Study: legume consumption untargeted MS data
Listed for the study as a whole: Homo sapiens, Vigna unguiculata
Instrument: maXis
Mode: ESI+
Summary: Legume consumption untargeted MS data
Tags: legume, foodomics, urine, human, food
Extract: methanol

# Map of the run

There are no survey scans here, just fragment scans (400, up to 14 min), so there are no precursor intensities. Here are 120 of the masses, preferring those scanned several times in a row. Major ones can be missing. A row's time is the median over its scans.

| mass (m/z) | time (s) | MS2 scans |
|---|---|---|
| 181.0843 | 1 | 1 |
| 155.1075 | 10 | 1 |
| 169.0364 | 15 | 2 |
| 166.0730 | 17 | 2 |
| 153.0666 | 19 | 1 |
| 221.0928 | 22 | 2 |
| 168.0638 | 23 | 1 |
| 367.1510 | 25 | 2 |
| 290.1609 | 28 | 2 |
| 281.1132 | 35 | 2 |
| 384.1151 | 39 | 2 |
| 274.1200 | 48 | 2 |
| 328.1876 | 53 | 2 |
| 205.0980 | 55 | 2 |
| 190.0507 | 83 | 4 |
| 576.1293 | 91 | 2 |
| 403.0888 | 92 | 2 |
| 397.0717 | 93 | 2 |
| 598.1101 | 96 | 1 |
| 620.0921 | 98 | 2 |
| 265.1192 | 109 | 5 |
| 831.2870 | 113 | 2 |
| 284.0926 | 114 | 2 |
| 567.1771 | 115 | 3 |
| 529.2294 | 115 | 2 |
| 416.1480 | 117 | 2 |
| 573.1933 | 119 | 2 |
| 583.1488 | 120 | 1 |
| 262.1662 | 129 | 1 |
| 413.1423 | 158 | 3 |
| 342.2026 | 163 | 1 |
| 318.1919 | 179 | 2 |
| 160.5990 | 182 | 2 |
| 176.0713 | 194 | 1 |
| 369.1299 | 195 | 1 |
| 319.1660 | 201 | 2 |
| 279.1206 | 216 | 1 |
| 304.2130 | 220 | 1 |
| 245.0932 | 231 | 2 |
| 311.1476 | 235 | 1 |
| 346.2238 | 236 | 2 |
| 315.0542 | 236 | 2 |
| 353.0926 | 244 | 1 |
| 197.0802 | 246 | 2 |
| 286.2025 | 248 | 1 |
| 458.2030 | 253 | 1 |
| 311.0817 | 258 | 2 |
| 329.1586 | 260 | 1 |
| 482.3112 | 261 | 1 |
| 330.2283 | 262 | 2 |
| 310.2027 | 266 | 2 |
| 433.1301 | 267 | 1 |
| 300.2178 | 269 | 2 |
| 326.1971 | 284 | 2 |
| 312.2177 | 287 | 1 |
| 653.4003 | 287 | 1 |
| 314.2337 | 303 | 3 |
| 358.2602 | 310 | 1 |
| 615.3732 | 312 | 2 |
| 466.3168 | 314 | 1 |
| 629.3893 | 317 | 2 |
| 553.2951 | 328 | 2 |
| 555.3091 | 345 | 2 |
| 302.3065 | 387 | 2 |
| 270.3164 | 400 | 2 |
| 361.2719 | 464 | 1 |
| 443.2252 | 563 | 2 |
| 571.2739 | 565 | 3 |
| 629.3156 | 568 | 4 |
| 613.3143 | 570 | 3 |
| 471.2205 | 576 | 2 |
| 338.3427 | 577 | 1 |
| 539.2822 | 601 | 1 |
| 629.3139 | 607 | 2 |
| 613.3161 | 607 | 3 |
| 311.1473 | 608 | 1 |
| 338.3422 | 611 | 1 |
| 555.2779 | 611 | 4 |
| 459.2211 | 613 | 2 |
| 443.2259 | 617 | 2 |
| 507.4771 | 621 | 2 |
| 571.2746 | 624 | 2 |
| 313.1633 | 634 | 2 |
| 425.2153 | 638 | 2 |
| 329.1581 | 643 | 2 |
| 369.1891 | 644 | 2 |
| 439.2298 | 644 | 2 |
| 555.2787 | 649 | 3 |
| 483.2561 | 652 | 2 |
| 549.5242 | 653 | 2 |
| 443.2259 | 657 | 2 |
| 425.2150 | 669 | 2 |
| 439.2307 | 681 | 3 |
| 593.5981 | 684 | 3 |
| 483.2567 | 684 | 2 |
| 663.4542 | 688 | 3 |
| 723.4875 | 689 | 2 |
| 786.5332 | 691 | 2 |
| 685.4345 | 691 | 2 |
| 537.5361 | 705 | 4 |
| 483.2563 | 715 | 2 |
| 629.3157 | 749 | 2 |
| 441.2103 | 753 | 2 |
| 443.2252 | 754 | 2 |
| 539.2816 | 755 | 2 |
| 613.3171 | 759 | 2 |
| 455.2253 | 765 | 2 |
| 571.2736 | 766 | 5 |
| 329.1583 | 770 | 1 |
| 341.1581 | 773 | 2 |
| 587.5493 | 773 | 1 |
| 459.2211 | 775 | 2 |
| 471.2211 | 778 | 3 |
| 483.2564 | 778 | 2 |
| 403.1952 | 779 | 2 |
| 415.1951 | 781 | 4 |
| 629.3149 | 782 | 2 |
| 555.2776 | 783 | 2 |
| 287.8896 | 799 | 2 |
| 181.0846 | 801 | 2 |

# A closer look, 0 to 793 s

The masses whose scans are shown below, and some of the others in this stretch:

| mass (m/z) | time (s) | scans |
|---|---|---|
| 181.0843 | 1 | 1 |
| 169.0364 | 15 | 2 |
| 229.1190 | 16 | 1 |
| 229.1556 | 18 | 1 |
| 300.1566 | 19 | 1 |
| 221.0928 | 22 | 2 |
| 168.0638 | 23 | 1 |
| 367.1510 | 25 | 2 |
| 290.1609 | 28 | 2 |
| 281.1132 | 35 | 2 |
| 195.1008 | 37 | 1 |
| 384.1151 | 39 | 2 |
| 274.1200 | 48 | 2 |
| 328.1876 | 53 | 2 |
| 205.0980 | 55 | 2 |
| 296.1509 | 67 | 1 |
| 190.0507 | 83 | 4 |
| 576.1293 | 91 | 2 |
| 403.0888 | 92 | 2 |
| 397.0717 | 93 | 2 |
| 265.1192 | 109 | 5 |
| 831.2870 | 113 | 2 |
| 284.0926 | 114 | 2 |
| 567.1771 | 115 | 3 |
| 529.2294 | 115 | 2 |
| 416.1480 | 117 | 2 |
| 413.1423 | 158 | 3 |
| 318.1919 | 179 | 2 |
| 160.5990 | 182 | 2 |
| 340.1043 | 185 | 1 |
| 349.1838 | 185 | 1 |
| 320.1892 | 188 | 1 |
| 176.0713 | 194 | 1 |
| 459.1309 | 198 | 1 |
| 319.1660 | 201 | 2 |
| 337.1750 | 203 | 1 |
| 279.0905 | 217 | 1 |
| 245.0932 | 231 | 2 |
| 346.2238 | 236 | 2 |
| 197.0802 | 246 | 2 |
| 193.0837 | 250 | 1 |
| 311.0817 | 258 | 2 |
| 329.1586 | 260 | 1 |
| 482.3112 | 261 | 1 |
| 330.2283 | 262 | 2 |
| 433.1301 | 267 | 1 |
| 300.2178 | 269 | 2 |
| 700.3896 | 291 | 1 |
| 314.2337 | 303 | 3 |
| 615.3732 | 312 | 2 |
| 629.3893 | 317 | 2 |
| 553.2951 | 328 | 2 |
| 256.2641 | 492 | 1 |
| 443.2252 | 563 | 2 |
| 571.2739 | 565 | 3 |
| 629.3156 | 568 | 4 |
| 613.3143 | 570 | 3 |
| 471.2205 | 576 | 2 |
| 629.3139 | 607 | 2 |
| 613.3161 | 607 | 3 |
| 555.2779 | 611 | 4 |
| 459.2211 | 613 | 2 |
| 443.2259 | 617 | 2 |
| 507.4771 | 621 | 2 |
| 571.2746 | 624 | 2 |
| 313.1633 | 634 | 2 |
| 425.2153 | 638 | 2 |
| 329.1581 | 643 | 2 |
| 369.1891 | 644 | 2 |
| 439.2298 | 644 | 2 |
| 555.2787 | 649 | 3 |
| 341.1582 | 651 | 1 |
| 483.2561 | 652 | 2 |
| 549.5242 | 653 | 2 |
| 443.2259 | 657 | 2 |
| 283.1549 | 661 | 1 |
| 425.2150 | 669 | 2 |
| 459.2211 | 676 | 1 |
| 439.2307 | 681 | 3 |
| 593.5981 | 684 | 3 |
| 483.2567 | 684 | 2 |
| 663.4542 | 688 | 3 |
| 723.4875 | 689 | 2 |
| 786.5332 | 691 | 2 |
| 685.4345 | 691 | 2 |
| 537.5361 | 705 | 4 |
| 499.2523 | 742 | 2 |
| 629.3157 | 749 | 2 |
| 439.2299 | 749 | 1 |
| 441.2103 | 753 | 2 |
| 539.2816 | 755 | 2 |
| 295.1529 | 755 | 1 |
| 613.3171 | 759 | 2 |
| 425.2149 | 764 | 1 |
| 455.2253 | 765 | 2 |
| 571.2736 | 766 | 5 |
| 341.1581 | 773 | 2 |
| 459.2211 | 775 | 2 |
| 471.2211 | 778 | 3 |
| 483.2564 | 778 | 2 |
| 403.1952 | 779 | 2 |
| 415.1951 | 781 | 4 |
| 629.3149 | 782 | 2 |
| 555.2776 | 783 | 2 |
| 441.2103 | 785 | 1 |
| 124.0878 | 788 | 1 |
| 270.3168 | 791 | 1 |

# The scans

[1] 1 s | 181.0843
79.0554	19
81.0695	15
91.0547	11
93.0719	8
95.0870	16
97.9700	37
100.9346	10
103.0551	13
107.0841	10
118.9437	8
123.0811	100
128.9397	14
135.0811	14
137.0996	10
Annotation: Neutral losses: C2H2O3 to 107.0841. Fragments with one fitting formula: 81.0695 C6H9+.

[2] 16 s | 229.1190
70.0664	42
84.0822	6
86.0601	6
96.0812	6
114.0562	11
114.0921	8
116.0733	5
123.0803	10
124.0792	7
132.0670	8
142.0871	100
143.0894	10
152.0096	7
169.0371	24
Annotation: Likely formula C10H16N2O4 ([M+H]+, ion C10H17N2O4+). (p = 0.80). Class: Carboxylic acids and derivatives.
Annotated peaks:
70.0664 = C4H8N+
84.0822 = C5H10N+
86.0601 = C4H8NO+
96.0812 = C6H10N+
114.0562 = C5H8NO2+
114.0921 = C6H12NO+
132.0670 = C5H10NO3+
142.0871 = C7H12NO2+
169.0371 = C7H7NO4+•

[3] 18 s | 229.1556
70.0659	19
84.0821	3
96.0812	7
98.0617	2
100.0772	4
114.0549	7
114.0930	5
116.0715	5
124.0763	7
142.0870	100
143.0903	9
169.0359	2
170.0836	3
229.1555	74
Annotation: [M]+ of C11H21N2O3; best candidate, uncertain: Tmap, CC(C(=O)N1CCCC1C(=O)[O-])[N+](C)(C)C. (p = 0.67).
Annotated peaks:
70.0659 = C4H8N+
96.0812 = C6H10N+
114.0549 = C5H8NO2+
116.0715 = C5H10NO2+
124.0763 = C7H10NO+
142.0870 = C7H12NO2+
229.1555 = precursor
Structure candidates, most likely first:
Tmap, CC(C(=O)N1CCCC1C(=O)[O-])[N+](C)(C)C as [M]+, p=0.67
C[N+](C)(C)CCC(=O)N1CCCC1C(=O)O as [M]+ (in silico), p=0.03
not listed, p=0.30

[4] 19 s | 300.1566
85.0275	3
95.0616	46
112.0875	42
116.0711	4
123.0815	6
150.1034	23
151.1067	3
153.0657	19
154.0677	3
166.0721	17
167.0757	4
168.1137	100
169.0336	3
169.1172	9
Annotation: Likely formula C13H21N3O5 ([M+H]+, ion C13H22N3O5+). (p = 0.87).
Annotated peaks:
95.0616 = C5H7N2+
112.0875 = C5H10N3+
150.1034 = C8H12N3+
166.0721 = C5H12NO5+
168.1137 = C8H14N3O+
Structure candidates for C13H21N3O5 [M+H]+, most likely first:
CCC(=O)NCCc1cn(C2OC(CO)C(O)C2O)cn1, p=0.35
not listed, p=0.65

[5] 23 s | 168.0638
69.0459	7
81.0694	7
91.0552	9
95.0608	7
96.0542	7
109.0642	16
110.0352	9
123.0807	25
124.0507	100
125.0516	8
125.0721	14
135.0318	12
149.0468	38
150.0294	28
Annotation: Fragments with one fitting formula: 124.0507 C5H6N3O+, 110.0352 C4H4N3O+, 95.0608 C5H7N2+, 81.0694 C6H9+.

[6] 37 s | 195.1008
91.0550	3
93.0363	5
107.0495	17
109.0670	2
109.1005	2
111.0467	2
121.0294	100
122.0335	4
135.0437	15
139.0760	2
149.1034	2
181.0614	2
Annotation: Likely formula C11H14O3 ([M+H]+, ion C11H15O3+). (p = 0.79).
Annotated peaks:
107.0495 = C7H7O+
121.0294 = C7H5O2+
Structure candidates for C11H14O3 [M+H]+, most likely first:
Isobutyl salicylate, CC(C)COC(=O)c1ccccc1O, p=0.14
Butyl salicylate, CCCCOC(=O)c1ccccc1O, p=0.05
not listed, p=0.81

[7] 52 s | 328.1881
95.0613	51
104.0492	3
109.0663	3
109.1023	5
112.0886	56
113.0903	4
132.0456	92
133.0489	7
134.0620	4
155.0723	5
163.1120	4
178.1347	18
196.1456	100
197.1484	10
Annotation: Likely formula C15H25N3O5 ([M+H]+, ion C15H26N3O5+). (p = 0.79).
Annotated peaks:
95.0613 = C5H7N2+
109.1023 = C8H13+
132.0456 = C8H6NO+
163.1120 = C11H15O+
178.1347 = C10H16N3+
196.1456 = C10H18N3O+

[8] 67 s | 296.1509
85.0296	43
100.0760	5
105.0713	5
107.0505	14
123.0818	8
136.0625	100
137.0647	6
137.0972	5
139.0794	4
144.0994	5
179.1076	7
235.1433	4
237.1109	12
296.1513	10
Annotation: Fragments with one fitting formula: 107.0505 C7H7O+, 105.0713 C8H9+, 85.0296 C4H5O2+.

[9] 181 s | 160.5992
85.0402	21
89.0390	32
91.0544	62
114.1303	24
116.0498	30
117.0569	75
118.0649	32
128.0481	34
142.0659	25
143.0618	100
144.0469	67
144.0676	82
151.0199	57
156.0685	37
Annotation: No annotation.

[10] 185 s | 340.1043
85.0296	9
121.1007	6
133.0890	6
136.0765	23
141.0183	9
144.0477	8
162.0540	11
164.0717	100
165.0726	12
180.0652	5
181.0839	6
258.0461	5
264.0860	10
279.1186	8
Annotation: Likely formula C15H17NO8 ([M+H]+, ion C15H18NO8+). (p = 0.73). Class: Organooxygen compounds.
Annotated peaks:
85.0296 = C4H5O2+
136.0765 = C8H10NO+
141.0183 = C6H5O4+
164.0717 = C9H10NO2+
Structure candidates for C15H17NO8 [M+H]+, most likely first:
C=CC(=O)Nc1ccc(OC2OC(C(=O)O)C(O)C(O)C2O)cc1, p=0.05
6-Hydroxy-5-methoxyindole glucuronide, COc1cc2cc[nH]c2cc1OC1OC(C(=O)O)C(O)C(O)C1O, p=0.05
5-Hydroxy-6-methoxyindole glucuronide, COc1cc2[nH]ccc2cc1OC1OC(C(=O)O)C(O)C(O)C1O, p=0.04
not listed, p=0.86

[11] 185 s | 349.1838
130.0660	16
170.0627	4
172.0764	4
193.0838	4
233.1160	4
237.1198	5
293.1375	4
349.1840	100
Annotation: Fragments with one fitting formula: 130.0660 C9H8N+. Often a marker: 130.0660 (indole methylene); isomers are possible.

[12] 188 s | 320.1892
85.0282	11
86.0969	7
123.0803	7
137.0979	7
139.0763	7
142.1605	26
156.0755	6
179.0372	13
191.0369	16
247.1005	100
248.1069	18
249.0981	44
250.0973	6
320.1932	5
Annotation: Fragments with one fitting formula: 142.1605 C9H20N+, 86.0969 C5H12N+, 85.0282 C4H5O2+.

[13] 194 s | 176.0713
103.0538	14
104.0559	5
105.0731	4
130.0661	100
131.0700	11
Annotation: Likely Indole-3-acetic acid, O=C(O)Cc1c[nH]c2ccccc12 (C10H9NO2, [M+H]+). (p = 0.75). Class: Indoles and derivatives.
Annotated peaks:
103.0538 = C8H7+
130.0661 = C9H8N+ indolylmethyl (quinolinium)
Structure candidates for C10H9NO2 [M+H]+, most likely first:
Indole-3-acetic acid, O=C(O)Cc1c[nH]c2ccccc12, p=0.75
not listed, p=0.25

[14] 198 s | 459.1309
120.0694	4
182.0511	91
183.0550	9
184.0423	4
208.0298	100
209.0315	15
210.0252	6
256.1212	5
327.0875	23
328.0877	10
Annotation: Likely CSc1nc(NC(=O)NC(C(=O)O)C(C)O)c2ncn(C3OC(CO)C(O)C3O)c2n1 (C16H22N6O8S, [M+H]+). (p = 0.74).
Annotated peaks:
182.0511 = C6H8N5S+
208.0298 = C7H6N5OS+
210.0252 = C5H8NO8+
256.1212 = C13H14N5O+
Structure candidates for C16H22N6O8S [M+H]+, most likely first:
CSc1nc(NC(=O)NC(C(=O)O)C(C)O)c2ncn(C3OC(CO)C(O)C3O)c2n1, p=0.74
not listed, p=0.26

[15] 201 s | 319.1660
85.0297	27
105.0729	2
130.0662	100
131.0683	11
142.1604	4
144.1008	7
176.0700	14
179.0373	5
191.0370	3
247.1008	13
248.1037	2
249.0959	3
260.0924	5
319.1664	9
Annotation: [M+H]+ of C17H22N2O4; best candidate, uncertain: C[N+](C)(C)CC(CC(=O)[O-])OC(=O)Cc1c[nH]c2ccccc12. (p = 0.61).
Annotated peaks:
85.0297 = C4H5O2+
130.0662 = C9H8N+
247.1008 = C17H13NO+•
260.0924 = C14H14NO4+
319.1664 = precursor
Structure candidates for C17H22N2O4 [M+H]+, most likely first:
C[N+](C)(C)CC(CC(=O)[O-])OC(=O)Cc1c[nH]c2ccccc12, p=0.61
not listed, p=0.39

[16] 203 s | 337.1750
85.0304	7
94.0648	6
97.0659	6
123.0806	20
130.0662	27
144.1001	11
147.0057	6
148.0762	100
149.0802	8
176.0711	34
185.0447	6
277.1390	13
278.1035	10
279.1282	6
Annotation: Ion formula probably C17H25N2O5+. (p = 0.66).
Annotated peaks:
94.0648 = C6H8N+
97.0659 = C6H9O+
130.0662 = C9H8N+
148.0762 = C9H10NO+
176.0711 = C10H10NO2+
185.0447 = C8H9O5+
278.1035 = C14H16NO5+
Structure candidates for C17H24N2O5 [M+H]+, most likely first:
C[N+](C)(C)CC(CC(=O)[O-])OC(=O)CCC(=O)Nc1ccccc1 (in silico), p=0.14
not listed, p=0.86

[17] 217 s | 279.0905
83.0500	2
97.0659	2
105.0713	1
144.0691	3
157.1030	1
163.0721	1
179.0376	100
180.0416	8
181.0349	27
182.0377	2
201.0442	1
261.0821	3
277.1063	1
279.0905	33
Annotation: Likely formula C14H15ClN2O2 ([M+H]+, ion C14H16ClN2O2+). (p = 0.78).
Annotated peaks:
179.0376 = C9H8ClN2+
279.0905 = precursor
Structure candidates for C14H15ClN2O2 [M+H]+, most likely first:
4-[(5-chloroquinolin-8-yl)amino]pentanoic acid, CC(CCC(=O)O)Nc1ccc(Cl)c2cccnc12, p=0.13
4-[(7-chloroquinolin-4-yl)amino]pentanoic acid, CC(CCC(=O)O)Nc1ccnc2cc(Cl)ccc12, p=0.12
not listed, p=0.75

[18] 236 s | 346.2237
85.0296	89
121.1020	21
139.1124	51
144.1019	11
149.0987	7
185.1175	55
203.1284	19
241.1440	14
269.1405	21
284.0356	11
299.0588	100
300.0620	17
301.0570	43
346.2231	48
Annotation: [M+H]+ of CAR 10:1;O2, C17H31NO6 (rule-based lipid annotation).
Annotated peaks:
85.0296 = C4H5O2+
121.1020 = C9H13+
139.1124 = C9H15O+
144.1019 = C7H14NO2+
185.1175 = C10H17O3+
203.1284 = C10H19O4+
241.1440 = C13H21O4+
269.1405 = C14H21O5+
346.2231 = precursor

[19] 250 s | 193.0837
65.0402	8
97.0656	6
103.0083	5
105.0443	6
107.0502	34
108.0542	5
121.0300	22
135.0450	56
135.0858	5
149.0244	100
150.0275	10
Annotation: Fragments with one fitting formula: 97.0656 C6H9O+.

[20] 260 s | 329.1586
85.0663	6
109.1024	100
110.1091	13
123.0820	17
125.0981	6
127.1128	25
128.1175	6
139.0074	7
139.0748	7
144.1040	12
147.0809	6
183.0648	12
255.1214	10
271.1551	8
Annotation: Fragments with one fitting formula: 127.1128 C8H15O+, 109.1024 C8H13+.

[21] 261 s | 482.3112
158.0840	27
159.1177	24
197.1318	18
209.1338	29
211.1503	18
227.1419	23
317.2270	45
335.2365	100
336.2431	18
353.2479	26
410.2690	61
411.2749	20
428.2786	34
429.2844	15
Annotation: Neutral losses: 3 H2O to 428.2786. Fragments with one fitting formula: 159.1177 C12H15+.

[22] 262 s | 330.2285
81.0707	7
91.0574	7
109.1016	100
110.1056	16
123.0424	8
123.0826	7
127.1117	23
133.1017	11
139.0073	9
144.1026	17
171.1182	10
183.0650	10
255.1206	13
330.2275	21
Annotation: Composition C17H32NO5+; not identified further. This scan alone may not settle the call. (p = 0.94).
Annotated peaks:
81.0707 = C6H9+
109.1016 = C8H13+
127.1117 = C8H15O+
133.1017 = C10H13+
144.1026 = C7H14NO2+
171.1182 = C13H15+
330.2275 = precursor

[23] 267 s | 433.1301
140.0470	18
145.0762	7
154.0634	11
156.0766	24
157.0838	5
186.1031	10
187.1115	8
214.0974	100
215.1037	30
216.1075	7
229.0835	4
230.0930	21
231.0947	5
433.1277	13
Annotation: Formula candidates: C18H21N6O5S+ 0.22. Fragments with one fitting formula: 145.0762 C9H9N2+.

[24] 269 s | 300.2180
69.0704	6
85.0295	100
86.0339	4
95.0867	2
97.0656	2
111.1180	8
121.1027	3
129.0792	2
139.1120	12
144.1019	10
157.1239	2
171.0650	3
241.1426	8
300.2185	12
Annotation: Composition C16H30NO4+; not identified further. (p = 1.00). Class: Fatty Acyls.
Annotated peaks:
69.0704 = C5H9+
85.0295 = C4H5O2+
111.1180 = C8H15+
139.1120 = C9H15O+
144.1019 = C7H14NO2+
300.2185 = precursor

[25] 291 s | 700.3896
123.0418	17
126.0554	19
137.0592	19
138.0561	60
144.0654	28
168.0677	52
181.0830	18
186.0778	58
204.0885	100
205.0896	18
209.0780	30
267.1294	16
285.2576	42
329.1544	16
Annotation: Fragments with one fitting formula: 144.0654 C6H10NO3+, 138.0561 C7H8NO2+.

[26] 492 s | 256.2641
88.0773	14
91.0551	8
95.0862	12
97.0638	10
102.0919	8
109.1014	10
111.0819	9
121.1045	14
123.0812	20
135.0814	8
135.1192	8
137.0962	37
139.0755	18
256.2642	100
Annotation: Likely formula C16H33NO ([M+H]+, ion C16H34NO+).

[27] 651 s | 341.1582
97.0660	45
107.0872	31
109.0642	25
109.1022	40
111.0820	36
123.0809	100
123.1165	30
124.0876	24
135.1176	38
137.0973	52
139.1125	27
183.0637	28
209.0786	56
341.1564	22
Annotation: Ion formula probably C15H26NaO7+. The call may need more than this one scan. (p = 0.67).
Annotated peaks:
97.0660 = C6H9O+
109.1022 = C8H13+
111.0820 = C7H11O+
135.1176 = C10H15+
137.0973 = C9H13O+
139.1125 = C9H15O+
183.0637 = C7H12NaO4+
341.1564 = precursor

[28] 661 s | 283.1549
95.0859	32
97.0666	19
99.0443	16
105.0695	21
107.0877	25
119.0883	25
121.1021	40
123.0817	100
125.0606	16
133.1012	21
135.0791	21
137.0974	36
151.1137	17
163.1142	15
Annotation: Likely artemisinin, CC1CCC2C(C)C(=O)OC3OC4(C)CCC1C32OO4 (C15H22O5, [M+H]+). (p = 0.70).
Annotated peaks:
95.0859 = C7H11+
99.0443 = C5H7O2+
105.0695 = C8H9+
121.1021 = C9H13+
125.0606 = C7H9O2+
133.1012 = C10H13+
137.0974 = C9H13O+
Structure candidates for C15H22O5 [M+H]+, most likely first:
artemisinin, CC1CCC2C(C)C(=O)OC3OC4(C)CCC1C32OO4, p=0.70
CC1CCC2CC(=O)OC3(C)OC4(C)CCC1C23OO4, p=0.05
CC1CCC23OOC(C)(O2)C2OC3(C1)C(C)C(=O)C2C, p=0.04
CC1COC2OC3(C)CCC4C(C)C(=O)CC1C24OO3, p=0.03
not listed, p=0.18

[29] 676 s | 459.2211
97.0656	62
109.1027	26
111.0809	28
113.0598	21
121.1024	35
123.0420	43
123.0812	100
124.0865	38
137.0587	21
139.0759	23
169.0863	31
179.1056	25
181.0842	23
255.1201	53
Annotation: Fragments with one fitting formula: 121.1024 C9H13+, 97.0656 C6H9O+.

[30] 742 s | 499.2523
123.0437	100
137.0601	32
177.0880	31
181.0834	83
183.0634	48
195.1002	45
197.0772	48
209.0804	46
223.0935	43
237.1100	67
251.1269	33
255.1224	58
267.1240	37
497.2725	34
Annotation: No confident match or formula.

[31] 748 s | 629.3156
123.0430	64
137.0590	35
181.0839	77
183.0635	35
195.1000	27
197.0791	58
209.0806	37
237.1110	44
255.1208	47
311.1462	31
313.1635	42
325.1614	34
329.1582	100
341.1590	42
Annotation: Formula candidates: C29H50NaO13+ 0.10.

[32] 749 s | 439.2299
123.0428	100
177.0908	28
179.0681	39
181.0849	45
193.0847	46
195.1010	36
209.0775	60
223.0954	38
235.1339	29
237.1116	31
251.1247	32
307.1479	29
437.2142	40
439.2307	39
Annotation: Unknown.

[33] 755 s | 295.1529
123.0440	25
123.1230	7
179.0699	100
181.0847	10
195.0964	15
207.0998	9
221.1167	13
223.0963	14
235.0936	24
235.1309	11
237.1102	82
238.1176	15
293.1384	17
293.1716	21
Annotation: Ion formula probably C14H24NaO5+.

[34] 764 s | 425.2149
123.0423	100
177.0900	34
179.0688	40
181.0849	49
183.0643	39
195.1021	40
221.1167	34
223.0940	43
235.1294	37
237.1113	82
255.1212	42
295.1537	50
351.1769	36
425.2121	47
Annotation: Likely formula C20H34O8 ([M+Na]+, ion C20H34NaO8+). (p = 0.90).
Annotated peaks:
177.0900 = C9H14NaO2+
179.0688 = C8H12NaO3+
181.0849 = C8H14NaO3+
183.0643 = C7H12NaO4+
221.1167 = C11H18NaO3+
295.1537 = C14H24NaO5+
425.2121 = precursor

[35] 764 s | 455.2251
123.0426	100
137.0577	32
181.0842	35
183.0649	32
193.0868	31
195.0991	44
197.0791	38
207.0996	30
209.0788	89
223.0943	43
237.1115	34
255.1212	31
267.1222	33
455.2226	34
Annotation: Likely formula C21H36O9 ([M+Na]+, ion C21H36NaO9+). (p = 0.82).
Annotated peaks:
181.0842 = C8H14NaO3+
193.0868 = C11H13O3+
207.0996 = C10H16NaO3+
223.0943 = C10H16NaO4+
267.1222 = C12H20NaO5+
455.2226 = precursor

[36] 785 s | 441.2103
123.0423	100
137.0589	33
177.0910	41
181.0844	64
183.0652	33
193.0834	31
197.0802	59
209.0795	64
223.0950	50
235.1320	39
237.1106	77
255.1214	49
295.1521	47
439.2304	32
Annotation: Formula candidates: C20H34NaO9+ 0.13. Neutral losses: C6H10O4 to 295.1521.

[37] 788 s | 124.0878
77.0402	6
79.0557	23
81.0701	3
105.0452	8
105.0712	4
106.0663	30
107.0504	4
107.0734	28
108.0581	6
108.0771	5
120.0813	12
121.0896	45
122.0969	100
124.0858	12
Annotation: Ion formula probably C6H10N3+. The call may need more than this one scan. Some main peaks are unassigned, so the spectrum may be mixed.

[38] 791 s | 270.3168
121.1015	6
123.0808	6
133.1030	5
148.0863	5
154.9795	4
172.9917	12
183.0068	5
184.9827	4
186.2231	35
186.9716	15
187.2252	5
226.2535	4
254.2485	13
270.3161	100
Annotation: Composition C18H40N+; not identified further.

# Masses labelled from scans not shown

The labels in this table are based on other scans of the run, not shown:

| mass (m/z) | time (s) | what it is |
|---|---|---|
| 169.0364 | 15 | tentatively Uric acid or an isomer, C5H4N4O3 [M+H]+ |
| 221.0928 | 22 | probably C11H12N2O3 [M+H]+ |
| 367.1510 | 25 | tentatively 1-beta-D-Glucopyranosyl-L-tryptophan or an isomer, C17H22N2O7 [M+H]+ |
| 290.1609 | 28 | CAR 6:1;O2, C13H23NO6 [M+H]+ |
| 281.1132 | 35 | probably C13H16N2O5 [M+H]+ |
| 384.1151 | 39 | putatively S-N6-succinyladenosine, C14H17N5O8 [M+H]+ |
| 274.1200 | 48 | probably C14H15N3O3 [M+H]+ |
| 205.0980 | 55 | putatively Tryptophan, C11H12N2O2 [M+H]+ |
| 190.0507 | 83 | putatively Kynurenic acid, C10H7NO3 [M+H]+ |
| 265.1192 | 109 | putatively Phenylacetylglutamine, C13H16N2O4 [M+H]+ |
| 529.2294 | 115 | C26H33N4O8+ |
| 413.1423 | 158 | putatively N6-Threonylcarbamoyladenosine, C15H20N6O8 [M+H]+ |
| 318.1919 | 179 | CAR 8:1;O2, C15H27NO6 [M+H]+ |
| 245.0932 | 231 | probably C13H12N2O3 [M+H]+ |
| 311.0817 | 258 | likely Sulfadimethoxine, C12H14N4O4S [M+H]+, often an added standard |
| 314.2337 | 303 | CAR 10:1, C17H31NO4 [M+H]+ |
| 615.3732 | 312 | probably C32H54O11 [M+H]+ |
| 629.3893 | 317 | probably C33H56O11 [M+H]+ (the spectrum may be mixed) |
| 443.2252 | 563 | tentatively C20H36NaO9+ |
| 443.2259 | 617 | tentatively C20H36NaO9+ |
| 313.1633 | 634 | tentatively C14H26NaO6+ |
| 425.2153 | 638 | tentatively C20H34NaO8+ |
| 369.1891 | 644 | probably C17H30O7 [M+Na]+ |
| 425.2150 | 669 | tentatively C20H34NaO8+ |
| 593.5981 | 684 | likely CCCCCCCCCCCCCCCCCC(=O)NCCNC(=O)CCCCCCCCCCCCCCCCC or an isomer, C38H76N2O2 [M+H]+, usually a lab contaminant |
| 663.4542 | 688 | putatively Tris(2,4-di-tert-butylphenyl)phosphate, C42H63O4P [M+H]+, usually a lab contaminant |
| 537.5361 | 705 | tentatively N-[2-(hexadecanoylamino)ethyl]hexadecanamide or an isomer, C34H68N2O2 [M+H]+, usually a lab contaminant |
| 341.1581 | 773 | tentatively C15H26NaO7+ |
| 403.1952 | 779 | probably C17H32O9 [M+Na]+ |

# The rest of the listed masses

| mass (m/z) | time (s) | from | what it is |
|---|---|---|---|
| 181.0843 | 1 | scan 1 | unknown |
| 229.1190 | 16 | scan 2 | probably C10H16N2O4 [M+H]+ |
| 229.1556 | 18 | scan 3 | tentatively Tmap, C11H21N2O3 [M]+ |
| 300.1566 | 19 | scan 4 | probably C13H21N3O5 [M+H]+ |
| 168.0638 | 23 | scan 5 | unknown |
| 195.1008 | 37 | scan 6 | probably C11H14O3 [M+H]+ |
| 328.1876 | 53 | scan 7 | probably C15H25N3O5 [M+H]+ |
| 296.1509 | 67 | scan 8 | unknown |
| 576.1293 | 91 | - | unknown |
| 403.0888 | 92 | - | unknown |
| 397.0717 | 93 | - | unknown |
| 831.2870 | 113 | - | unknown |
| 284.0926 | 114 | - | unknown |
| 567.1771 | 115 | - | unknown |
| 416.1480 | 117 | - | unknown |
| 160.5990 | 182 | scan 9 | unknown |
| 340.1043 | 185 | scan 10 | probably C15H17NO8 [M+H]+ |
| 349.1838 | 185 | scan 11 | unknown |
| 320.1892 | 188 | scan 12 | unknown |
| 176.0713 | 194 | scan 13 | likely Indole-3-acetic acid, C10H9NO2 [M+H]+ |
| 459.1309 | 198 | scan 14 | likely CSc1nc(NC(=O)NC(C(=O)O)C(C)O)c2ncn(C3OC(CO)C(O)C3O)c2n1, C16H22N6O8S [M+H]+ |
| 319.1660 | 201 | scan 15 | tentatively C[N+](C)(C)CC(CC(=O)[O-])OC(=O)Cc1c[nH]c2ccccc12, C17H22N2O4 [M+H]+ |
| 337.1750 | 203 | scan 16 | tentatively C17H25N2O5+ |
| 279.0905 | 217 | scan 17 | probably C14H15ClN2O2 [M+H]+ |
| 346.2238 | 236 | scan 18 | CAR 10:1;O2, C17H31NO6 [M+H]+ |
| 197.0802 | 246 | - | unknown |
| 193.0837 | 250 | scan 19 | unknown |
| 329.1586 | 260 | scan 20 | unknown |
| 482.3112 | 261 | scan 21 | unknown |
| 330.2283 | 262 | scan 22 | probably C17H32NO5+ |
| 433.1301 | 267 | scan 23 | unknown |
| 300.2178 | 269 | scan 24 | C16H30NO4+ |
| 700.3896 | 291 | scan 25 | unknown |
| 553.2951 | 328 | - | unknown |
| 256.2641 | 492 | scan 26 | probably C16H33NO [M+H]+ |
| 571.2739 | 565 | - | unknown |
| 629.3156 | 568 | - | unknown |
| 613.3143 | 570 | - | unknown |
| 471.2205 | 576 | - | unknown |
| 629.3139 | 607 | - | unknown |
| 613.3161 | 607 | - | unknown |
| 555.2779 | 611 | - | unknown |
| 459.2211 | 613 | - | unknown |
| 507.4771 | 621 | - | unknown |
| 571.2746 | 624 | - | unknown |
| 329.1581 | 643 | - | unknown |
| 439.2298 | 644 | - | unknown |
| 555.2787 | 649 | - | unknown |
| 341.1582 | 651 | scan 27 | tentatively C15H26NaO7+ |
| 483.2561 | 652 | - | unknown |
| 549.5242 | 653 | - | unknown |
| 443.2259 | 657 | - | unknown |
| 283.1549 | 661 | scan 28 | likely artemisinin, C15H22O5 [M+H]+ |
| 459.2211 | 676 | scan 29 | unknown |
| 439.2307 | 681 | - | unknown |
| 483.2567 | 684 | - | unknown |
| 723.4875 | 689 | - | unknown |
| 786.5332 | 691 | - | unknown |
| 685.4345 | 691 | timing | probably [M+Na]+ of the molecule that gives 663.4542 (putatively Tris(2,4-di-tert-butylphenyl)phosphate), usually a lab contaminant |
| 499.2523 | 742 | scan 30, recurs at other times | unknown (perhaps background, or a peak's tail) |
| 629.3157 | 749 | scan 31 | unknown |
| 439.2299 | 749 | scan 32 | unknown |
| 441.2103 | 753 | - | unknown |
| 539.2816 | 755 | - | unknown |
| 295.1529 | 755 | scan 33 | tentatively C14H24NaO5+ |
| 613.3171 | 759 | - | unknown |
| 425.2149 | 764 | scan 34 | probably C20H34O8 [M+Na]+ |
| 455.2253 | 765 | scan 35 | probably C21H36O9 [M+Na]+ |
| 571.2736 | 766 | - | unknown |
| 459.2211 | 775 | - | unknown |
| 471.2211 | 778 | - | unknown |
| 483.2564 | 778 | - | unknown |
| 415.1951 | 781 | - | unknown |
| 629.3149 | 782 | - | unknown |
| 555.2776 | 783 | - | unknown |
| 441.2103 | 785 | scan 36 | unknown |
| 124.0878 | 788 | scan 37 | tentatively C6H10N3+ (the spectrum may be mixed) |
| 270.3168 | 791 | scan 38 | probably C18H40N+ |

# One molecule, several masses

- At 688 s, 2 masses probably come from one molecule, putatively Tris(2,4-di-tert-butylphenyl)phosphate (C42H63O4P), usually a lab contaminant: 663.4542 [M+H]+ and 685.4345 [M+Na]+.